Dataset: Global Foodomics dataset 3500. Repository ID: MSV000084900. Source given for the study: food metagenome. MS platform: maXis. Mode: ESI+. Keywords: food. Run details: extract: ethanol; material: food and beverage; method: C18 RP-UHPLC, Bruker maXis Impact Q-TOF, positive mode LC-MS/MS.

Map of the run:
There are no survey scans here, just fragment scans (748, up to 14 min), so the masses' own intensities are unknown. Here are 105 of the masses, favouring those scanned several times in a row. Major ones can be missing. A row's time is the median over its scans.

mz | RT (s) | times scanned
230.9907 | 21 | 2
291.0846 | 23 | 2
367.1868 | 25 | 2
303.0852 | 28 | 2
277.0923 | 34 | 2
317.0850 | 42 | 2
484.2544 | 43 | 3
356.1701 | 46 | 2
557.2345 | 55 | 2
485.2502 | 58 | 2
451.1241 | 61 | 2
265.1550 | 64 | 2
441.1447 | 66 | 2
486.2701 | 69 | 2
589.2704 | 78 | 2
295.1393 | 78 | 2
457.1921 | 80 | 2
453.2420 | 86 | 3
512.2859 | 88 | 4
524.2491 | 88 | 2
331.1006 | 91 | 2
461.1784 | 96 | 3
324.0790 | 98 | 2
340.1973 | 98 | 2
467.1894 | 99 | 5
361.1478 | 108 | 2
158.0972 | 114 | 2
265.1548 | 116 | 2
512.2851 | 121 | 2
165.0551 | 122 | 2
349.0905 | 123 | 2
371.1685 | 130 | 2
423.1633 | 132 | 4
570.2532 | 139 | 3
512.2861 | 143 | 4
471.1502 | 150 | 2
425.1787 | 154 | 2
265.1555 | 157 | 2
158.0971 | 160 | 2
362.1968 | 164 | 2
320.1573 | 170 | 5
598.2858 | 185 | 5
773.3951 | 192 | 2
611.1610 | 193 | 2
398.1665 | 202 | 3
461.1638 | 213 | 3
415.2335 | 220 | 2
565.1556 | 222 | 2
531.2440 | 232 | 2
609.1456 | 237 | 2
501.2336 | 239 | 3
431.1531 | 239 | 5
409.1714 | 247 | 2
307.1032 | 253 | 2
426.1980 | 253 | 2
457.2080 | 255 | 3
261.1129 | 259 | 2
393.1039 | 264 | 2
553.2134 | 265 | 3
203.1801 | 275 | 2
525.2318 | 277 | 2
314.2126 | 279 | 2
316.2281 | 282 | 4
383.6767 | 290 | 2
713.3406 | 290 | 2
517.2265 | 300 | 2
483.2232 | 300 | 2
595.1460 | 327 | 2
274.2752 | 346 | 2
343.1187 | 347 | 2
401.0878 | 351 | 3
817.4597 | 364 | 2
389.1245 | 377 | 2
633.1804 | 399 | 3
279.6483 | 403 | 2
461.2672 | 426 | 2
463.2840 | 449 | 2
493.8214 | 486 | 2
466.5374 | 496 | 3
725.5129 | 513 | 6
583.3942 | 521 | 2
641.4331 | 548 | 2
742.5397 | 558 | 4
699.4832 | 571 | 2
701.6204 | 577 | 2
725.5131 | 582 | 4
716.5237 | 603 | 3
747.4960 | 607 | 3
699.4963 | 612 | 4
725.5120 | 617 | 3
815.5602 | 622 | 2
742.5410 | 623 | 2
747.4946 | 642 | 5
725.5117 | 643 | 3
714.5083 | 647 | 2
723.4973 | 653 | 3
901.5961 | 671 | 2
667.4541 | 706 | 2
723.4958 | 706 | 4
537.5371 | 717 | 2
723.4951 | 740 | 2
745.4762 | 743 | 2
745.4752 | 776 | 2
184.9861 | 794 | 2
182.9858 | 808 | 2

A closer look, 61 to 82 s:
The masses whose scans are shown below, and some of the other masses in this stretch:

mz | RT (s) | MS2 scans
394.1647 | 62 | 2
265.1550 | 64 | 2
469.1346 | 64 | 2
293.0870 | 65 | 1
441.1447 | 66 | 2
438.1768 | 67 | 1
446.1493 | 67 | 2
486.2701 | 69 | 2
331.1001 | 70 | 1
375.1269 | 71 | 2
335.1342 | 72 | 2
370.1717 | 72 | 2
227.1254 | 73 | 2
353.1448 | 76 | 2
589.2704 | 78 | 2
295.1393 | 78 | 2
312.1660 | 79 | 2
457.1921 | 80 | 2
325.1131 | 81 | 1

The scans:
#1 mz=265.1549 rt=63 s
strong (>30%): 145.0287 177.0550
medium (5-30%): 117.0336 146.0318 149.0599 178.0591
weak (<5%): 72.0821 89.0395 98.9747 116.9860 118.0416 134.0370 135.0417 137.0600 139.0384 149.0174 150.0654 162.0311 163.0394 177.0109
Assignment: Putatively Feruloylputrescine (C14H20N2O3, [M+H]+): COc1cc(C=CC(=O)NCCCCN)ccc1O. Belongs to Phenylpropanoids and polyketides / Cinnamic acids and derivatives.
Annotated peaks:
- 177.0550: C10H9O3+ feruloyl acylium
- 149.0599: C9H9O2+ (*C=Cc1ccc(O)c(OC)c1)
- 145.0287: C9H5O2+
- 117.0336: C8H5O+
- 89.0395: C7H5+

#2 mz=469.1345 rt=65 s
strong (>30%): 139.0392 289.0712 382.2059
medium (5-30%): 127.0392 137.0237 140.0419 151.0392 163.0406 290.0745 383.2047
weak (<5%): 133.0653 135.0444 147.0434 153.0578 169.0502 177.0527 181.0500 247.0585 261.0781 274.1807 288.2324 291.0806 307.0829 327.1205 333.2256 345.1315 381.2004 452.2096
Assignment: C21H25O12+; most likely C21H24O12 as [M+H]+. No structure assigned. Estimated probability 0.96.
Ranked candidates for C21H24O12 [M+H]+:
- 6% OCC1OC(OC2(O)Cc3c(O)cc(O)cc3OC2c2ccc(O)c(O)c2)C(O)C(O)C1O
- 5% OCC1OC(OC2(c3ccc(O)c(O)c3)Oc3cc(O)cc(O)c3CC2O)C(O)C(O)C1O
- 89% not listed
Annotated peaks:
- 289.0712: C15H13O6+
- 261.0781: C14H13O5+
- 151.0392: C8H7O3+
- 139.0392: C7H7O3+
- 137.0237: C7H5O3+
- 127.0392: C6H7O3+

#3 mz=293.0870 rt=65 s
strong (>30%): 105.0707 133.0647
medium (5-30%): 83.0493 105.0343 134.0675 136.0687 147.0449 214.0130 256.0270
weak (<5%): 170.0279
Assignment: Candidate ion formulas, none certain: C11H17O9+, score 0.77. The first would be C11H16O9 as [M+H]+. Assuming C11H17O9+: fragment formulas: 147.0449 C9H7O2+, 133.0647 C9H9O+, 105.0707 C8H9+, 105.0343 C7H5O+, 83.0493 C5H7O+. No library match.

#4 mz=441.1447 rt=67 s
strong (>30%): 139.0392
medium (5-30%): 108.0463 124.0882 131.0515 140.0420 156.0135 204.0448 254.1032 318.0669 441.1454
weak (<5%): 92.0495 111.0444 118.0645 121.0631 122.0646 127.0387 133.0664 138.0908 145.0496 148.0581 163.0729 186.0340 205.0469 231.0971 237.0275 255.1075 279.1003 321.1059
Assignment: [M+H]+ of C18H24N4O7S, probably Cc1cc(C)nc(NS(=O)(=O)c2ccc(NC3OC(CO)C(O)C(O)C3O)cc2)n1. Estimated probability 0.72. Likely class: Benzene and substituted derivatives.
Ranked candidates for C18H24N4O7S [M+H]+:
- 72% Cc1cc(C)nc(NS(=O)(=O)c2ccc(NC3OC(CO)C(O)C(O)C3O)cc2)n1
- 28% not listed
Annotated peaks:
- 441.1454: C18H25N4O7S+ (precursor)
- 318.0669: C12H16NO7S+ (*S(=O)(=O)c1ccc(NC2OC(CO)C(O)C(O)C2O)cc1)
- 254.1032: C12H16NO5+ (*c1ccc(NC2OC(CO)C(O)C(O)C2O)cc1)
- 139.0392: C7H7O3+
- 124.0882: C6H10N3+ (*Nc1nc(C)cc(C)n1)
- 122.0646: C4H12NOS+

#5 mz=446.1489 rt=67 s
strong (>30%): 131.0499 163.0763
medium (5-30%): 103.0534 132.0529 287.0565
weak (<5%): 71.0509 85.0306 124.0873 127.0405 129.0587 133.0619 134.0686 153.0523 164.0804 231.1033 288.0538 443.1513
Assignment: Candidate ion formulas, none certain: C21H25N3O6P+, score 0.36. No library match.

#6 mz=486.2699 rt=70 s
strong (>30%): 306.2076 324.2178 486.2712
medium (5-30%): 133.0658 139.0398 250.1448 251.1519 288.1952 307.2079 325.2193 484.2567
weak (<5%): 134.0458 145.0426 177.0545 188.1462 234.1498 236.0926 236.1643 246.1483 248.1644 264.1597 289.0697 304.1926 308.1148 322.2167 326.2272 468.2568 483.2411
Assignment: Neutral losses: C6H10O5 to 324.2178, C6H12O6 to 306.2076. Small ions: 139.0398 C7H7O3+. No confident formula. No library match.

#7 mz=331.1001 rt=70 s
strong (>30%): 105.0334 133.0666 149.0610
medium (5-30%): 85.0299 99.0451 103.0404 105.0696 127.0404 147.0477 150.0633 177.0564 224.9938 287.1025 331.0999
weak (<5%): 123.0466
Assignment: Ion formula probably C12H20NaO9+. Another ion of the same compound would help confirm this. Estimated probability 0.67.
Annotated peaks:
- 331.0999: C12H20NaO9+ (precursor)
- 149.0610: C9H9O2+
- 127.0404: C6H7O3+
- 105.0696: C8H9+
- 105.0334: C7H5O+
- 99.0451: C5H7O2+

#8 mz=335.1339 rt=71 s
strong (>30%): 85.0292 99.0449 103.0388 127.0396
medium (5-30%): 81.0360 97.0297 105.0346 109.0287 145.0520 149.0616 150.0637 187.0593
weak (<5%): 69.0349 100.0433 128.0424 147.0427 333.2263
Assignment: C14H23O9+; most likely C14H22O9 as [M+H]+. No structure assigned. Estimated probability 0.75.
Annotated peaks:
- 127.0396: C6H7O3+
- 109.0287: C6H5O2+
- 105.0346: C7H5O+
- 103.0388: C4H7O3+
- 99.0449: C5H7O2+
- 97.0297: C5H5O2+
- 85.0292: C4H5O2+

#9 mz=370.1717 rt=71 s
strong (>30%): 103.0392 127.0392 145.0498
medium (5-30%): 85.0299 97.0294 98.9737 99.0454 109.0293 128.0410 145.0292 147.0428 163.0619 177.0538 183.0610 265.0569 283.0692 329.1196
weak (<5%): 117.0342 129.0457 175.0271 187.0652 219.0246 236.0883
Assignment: C14H28NO10+; most likely C14H24O10 as [M+NH4]+. No structure assigned. Another ion of the same compound would help confirm this. Estimated probability 0.87.
Annotated peaks:
- 145.0498: C6H9O4+
- 145.0292: C9H5O2+
- 127.0392: C6H7O3+
- 109.0293: C6H5O2+
- 103.0392: C4H7O3+
- 99.0454: C5H7O2+
- 97.0294: C5H5O2+

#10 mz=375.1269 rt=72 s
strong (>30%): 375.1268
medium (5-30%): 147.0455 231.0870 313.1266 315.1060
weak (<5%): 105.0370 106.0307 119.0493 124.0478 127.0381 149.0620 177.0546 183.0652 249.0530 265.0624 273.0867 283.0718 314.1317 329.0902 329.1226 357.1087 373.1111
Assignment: Comes out with scan 9, and together they fit one molecule, C14H24O10, as [M+NH4]+ there and [M+Na]+ here. The ion is then C14H24NaO10+.
Ranked candidates for C14H24O10 [M+Na]+:
- 26% CCOC1OC(COC(=O)CC(C)(O)CC(=O)O)C(O)C(O)C1O
- 7% CCOC1OC(CO)C(OC(=O)CC(C)(O)CC(=O)O)C(O)C1O
- 67% not listed
Annotated peaks:
- 375.1268: C14H24NaO10+ (precursor)
- 329.1226: C13H22NaO8+ (CH2O2 lost)
- 315.1060: C12H20NaO8+ (C2H4O2 lost)
- 313.1266: C13H22NaO7+ (CH2O3 lost)
- 231.0870: C10H15O6+
- 183.0652: C9H11O4+
- 177.0546: C10H9O3+
- 147.0455: C9H7O2+
- 119.0493: C8H7O+

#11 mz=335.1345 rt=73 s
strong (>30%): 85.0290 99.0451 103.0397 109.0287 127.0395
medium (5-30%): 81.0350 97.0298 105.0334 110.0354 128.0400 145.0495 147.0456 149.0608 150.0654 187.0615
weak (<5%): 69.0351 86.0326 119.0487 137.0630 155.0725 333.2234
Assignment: Comes out with scan 9, and together they fit one molecule, C14H24O10, as [M+NH4]+ there and [M+H-H2O]+ here. That would make the ion C14H23O9+.
Annotated peaks:
- 187.0615: C8H11O5+
- 149.0608: C9H9O2+
- 145.0495: C6H9O4+
- 127.0395: C6H7O3+
- 119.0487: C8H7O+
- 109.0287: C6H5O2+
- 105.0334: C7H5O+
- 103.0397: C4H7O3+
- 99.0451: C5H7O2+
- 85.0290: C4H5O2+

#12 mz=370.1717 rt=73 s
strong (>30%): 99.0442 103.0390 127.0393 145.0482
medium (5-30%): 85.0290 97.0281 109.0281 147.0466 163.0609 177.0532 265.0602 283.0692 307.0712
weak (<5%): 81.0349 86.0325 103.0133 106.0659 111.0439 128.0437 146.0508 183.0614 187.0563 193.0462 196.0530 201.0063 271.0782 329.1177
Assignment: C14H28NO10+; most likely C14H24O10 as [M+NH4]+. No structure assigned. Estimated probability 0.96.
Ranked candidates for C14H24O10 [M+NH4]+:
- 23% CCOC1OC(COC(=O)CC(C)(O)CC(=O)O)C(O)C(O)C1O
- 7% CCOC1OC(CO)C(OC(=O)CC(C)(O)CC(=O)O)C(O)C1O
- 70% not listed
Annotated peaks:
- 163.0609: C6H11O5+
- 127.0393: C6H7O3+
- 109.0281: C6H5O2+
- 103.0390: C4H7O3+
- 99.0442: C5H7O2+
- 97.0281: C5H5O2+
- 85.0290: C4H5O2+

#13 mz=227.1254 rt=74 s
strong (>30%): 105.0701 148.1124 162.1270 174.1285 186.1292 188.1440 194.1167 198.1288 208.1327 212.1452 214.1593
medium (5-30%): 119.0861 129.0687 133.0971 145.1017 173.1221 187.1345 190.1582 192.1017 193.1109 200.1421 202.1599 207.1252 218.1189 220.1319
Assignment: Small ions: 148.1124 C10H14N+, 133.0971 C5H13N2O2+. No confident formula. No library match.

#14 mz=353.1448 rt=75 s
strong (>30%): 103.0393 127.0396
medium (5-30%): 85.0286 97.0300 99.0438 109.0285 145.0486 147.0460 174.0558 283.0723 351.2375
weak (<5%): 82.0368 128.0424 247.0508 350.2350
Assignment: Comes out with scan 9, and together they fit one molecule, C14H24O10, as [M+NH4]+ there and [M+H]+ here. The ion is then C14H25O10+.
Annotated peaks:
- 127.0396: C6H7O3+
- 109.0285: C6H5O2+
- 103.0393: C4H7O3+
- 99.0438: C5H7O2+
- 85.0286: C4H5O2+

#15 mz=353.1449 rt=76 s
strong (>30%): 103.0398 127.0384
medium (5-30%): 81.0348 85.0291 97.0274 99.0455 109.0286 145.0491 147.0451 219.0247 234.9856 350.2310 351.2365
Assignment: Appears at about the same time as scan 9, and together they fit one molecule, C14H24O10, as [M+NH4]+ there and [M+H]+ here. That would make the ion C14H25O10+.

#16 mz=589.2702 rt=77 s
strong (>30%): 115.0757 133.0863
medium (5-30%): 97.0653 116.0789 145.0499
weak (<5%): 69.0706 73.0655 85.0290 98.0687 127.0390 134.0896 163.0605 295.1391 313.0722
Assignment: Small ions: 97.0653 C6H9O+. Candidate ion formulas, none certain: C28H45O11S+, score 0.48. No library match.

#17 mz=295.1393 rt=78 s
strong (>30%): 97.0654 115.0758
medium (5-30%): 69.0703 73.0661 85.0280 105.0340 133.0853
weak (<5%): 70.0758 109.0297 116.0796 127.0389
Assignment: C12H23O8+; most likely C12H22O8 as [M+H]+. No structure assigned. Estimated probability 0.86.
Annotated peaks:
- 127.0389: C6H7O3+
- 115.0758: C6H11O2+
- 105.0340: C7H5O+
- 97.0654: C6H9O+
- 85.0280: C4H5O2+
- 73.0661: C4H9O+
- 69.0703: C5H9+

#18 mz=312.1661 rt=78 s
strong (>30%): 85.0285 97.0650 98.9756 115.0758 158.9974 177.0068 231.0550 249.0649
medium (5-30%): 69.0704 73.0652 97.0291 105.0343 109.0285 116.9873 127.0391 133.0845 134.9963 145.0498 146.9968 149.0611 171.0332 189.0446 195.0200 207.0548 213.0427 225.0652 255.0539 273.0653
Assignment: Elutes with scan 17, and together they fit one molecule, C12H22O8, as [M+H]+ there and [M+NH4]+ here. That would make the ion C12H26NO8+.
Annotated peaks:
- 149.0611: C9H9O2+
- 145.0498: C6H9O4+
- 127.0391: C6H7O3+
- 115.0758: C6H11O2+
- 109.0285: C6H5O2+
- 105.0343: C7H5O+
- 97.0650: C6H9O+
- 97.0291: C5H5O2+
- 85.0285: C4H5O2+
- 73.0652: C4H9O+
- 69.0704: C5H9+

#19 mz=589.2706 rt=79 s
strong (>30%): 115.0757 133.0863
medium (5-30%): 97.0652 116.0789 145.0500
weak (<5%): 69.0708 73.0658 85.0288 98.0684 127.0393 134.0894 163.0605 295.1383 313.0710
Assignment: Elutes with scan 17, and together they fit one molecule, C12H22O8, as [M+H]+ there and [2M+H]+ here. Going by this scan only: Ion formula probably C23H42N4NaO12+. Another ion of the same compound would help confirm this. Estimated probability 0.51.
Annotated peaks:
- 133.0863: C6H13O3+
- 115.0757: C6H11O2+
- 97.0652: C6H9O+

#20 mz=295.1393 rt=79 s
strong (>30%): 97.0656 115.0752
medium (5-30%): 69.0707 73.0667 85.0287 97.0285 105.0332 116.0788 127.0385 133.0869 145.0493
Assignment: C12H23O8+; most likely C12H22O8 as [M+H]+. No structure assigned. Estimated probability 0.86.
Annotated peaks:
- 145.0493: C6H9O4+
- 133.0869: C6H13O3+
- 127.0385: C6H7O3+
- 115.0752: C6H11O2+
- 105.0332: C7H5O+
- 97.0656: C6H9O+
- 97.0285: C5H5O2+
- 85.0287: C4H5O2+
- 69.0707: C5H9+

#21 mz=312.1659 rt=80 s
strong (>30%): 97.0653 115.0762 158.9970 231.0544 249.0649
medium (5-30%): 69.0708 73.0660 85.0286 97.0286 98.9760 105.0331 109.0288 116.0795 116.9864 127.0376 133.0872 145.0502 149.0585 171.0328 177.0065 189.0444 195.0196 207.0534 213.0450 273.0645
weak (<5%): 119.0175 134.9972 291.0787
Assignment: Elutes with scan 17, and together they fit one molecule, C12H22O8, as [M+H]+ there and [M+NH4]+ here. The ion is then C12H26NO8+.

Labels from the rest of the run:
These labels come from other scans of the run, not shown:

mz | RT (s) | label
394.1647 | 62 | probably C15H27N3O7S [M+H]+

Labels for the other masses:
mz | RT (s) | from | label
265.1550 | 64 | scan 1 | putatively Feruloylputrescine, C14H20N2O3 [M+H]+
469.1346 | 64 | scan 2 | probably C21H24O12 [M+H]+
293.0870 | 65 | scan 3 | not assigned
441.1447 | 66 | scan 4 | likely Cc1cc(C)nc(NS(=O)(=O)c2ccc(NC3OC(CO)C(O)C(O)C3O)cc2)n1, C18H24N4O7S [M+H]+
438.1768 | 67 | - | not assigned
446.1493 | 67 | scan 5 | not assigned
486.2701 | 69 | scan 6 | not assigned
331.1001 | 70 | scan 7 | tentatively C12H20NaO9+
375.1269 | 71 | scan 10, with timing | probably [M+Na]+ of the molecule that gives 370.1717 (C14H24O10)
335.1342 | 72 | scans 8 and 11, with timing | probably [M+H-H2O]+ of the molecule that gives 370.1717 (C14H24O10)
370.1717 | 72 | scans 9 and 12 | probably C14H24O10 [M+NH4]+
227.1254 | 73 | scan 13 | not assigned
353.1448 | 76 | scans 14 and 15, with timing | probably [M+H]+ of the molecule that gives 370.1717 (C14H24O10)
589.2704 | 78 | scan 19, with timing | tentatively C23H42N4NaO12+, though it may just be [2M+H]+ of the molecule that gives 295.1393 (C12H22O8)
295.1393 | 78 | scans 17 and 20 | probably C12H22O8 [M+H]+
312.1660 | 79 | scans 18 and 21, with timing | probably [M+NH4]+ of the molecule that gives 295.1393 (C12H22O8)
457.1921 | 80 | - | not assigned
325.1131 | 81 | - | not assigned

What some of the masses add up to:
- At 72 s, 4 masses probably come from one molecule, C14H24O10: 370.1717 [M+NH4]+, 353.1448 [M+H]+, 375.1269 [M+Na]+ and 335.1342 [M+H-H2O]+.
- At 78 s, 2 masses probably come from one molecule, C12H22O8: 295.1393 [M+H]+ and 312.1660 [M+NH4]+.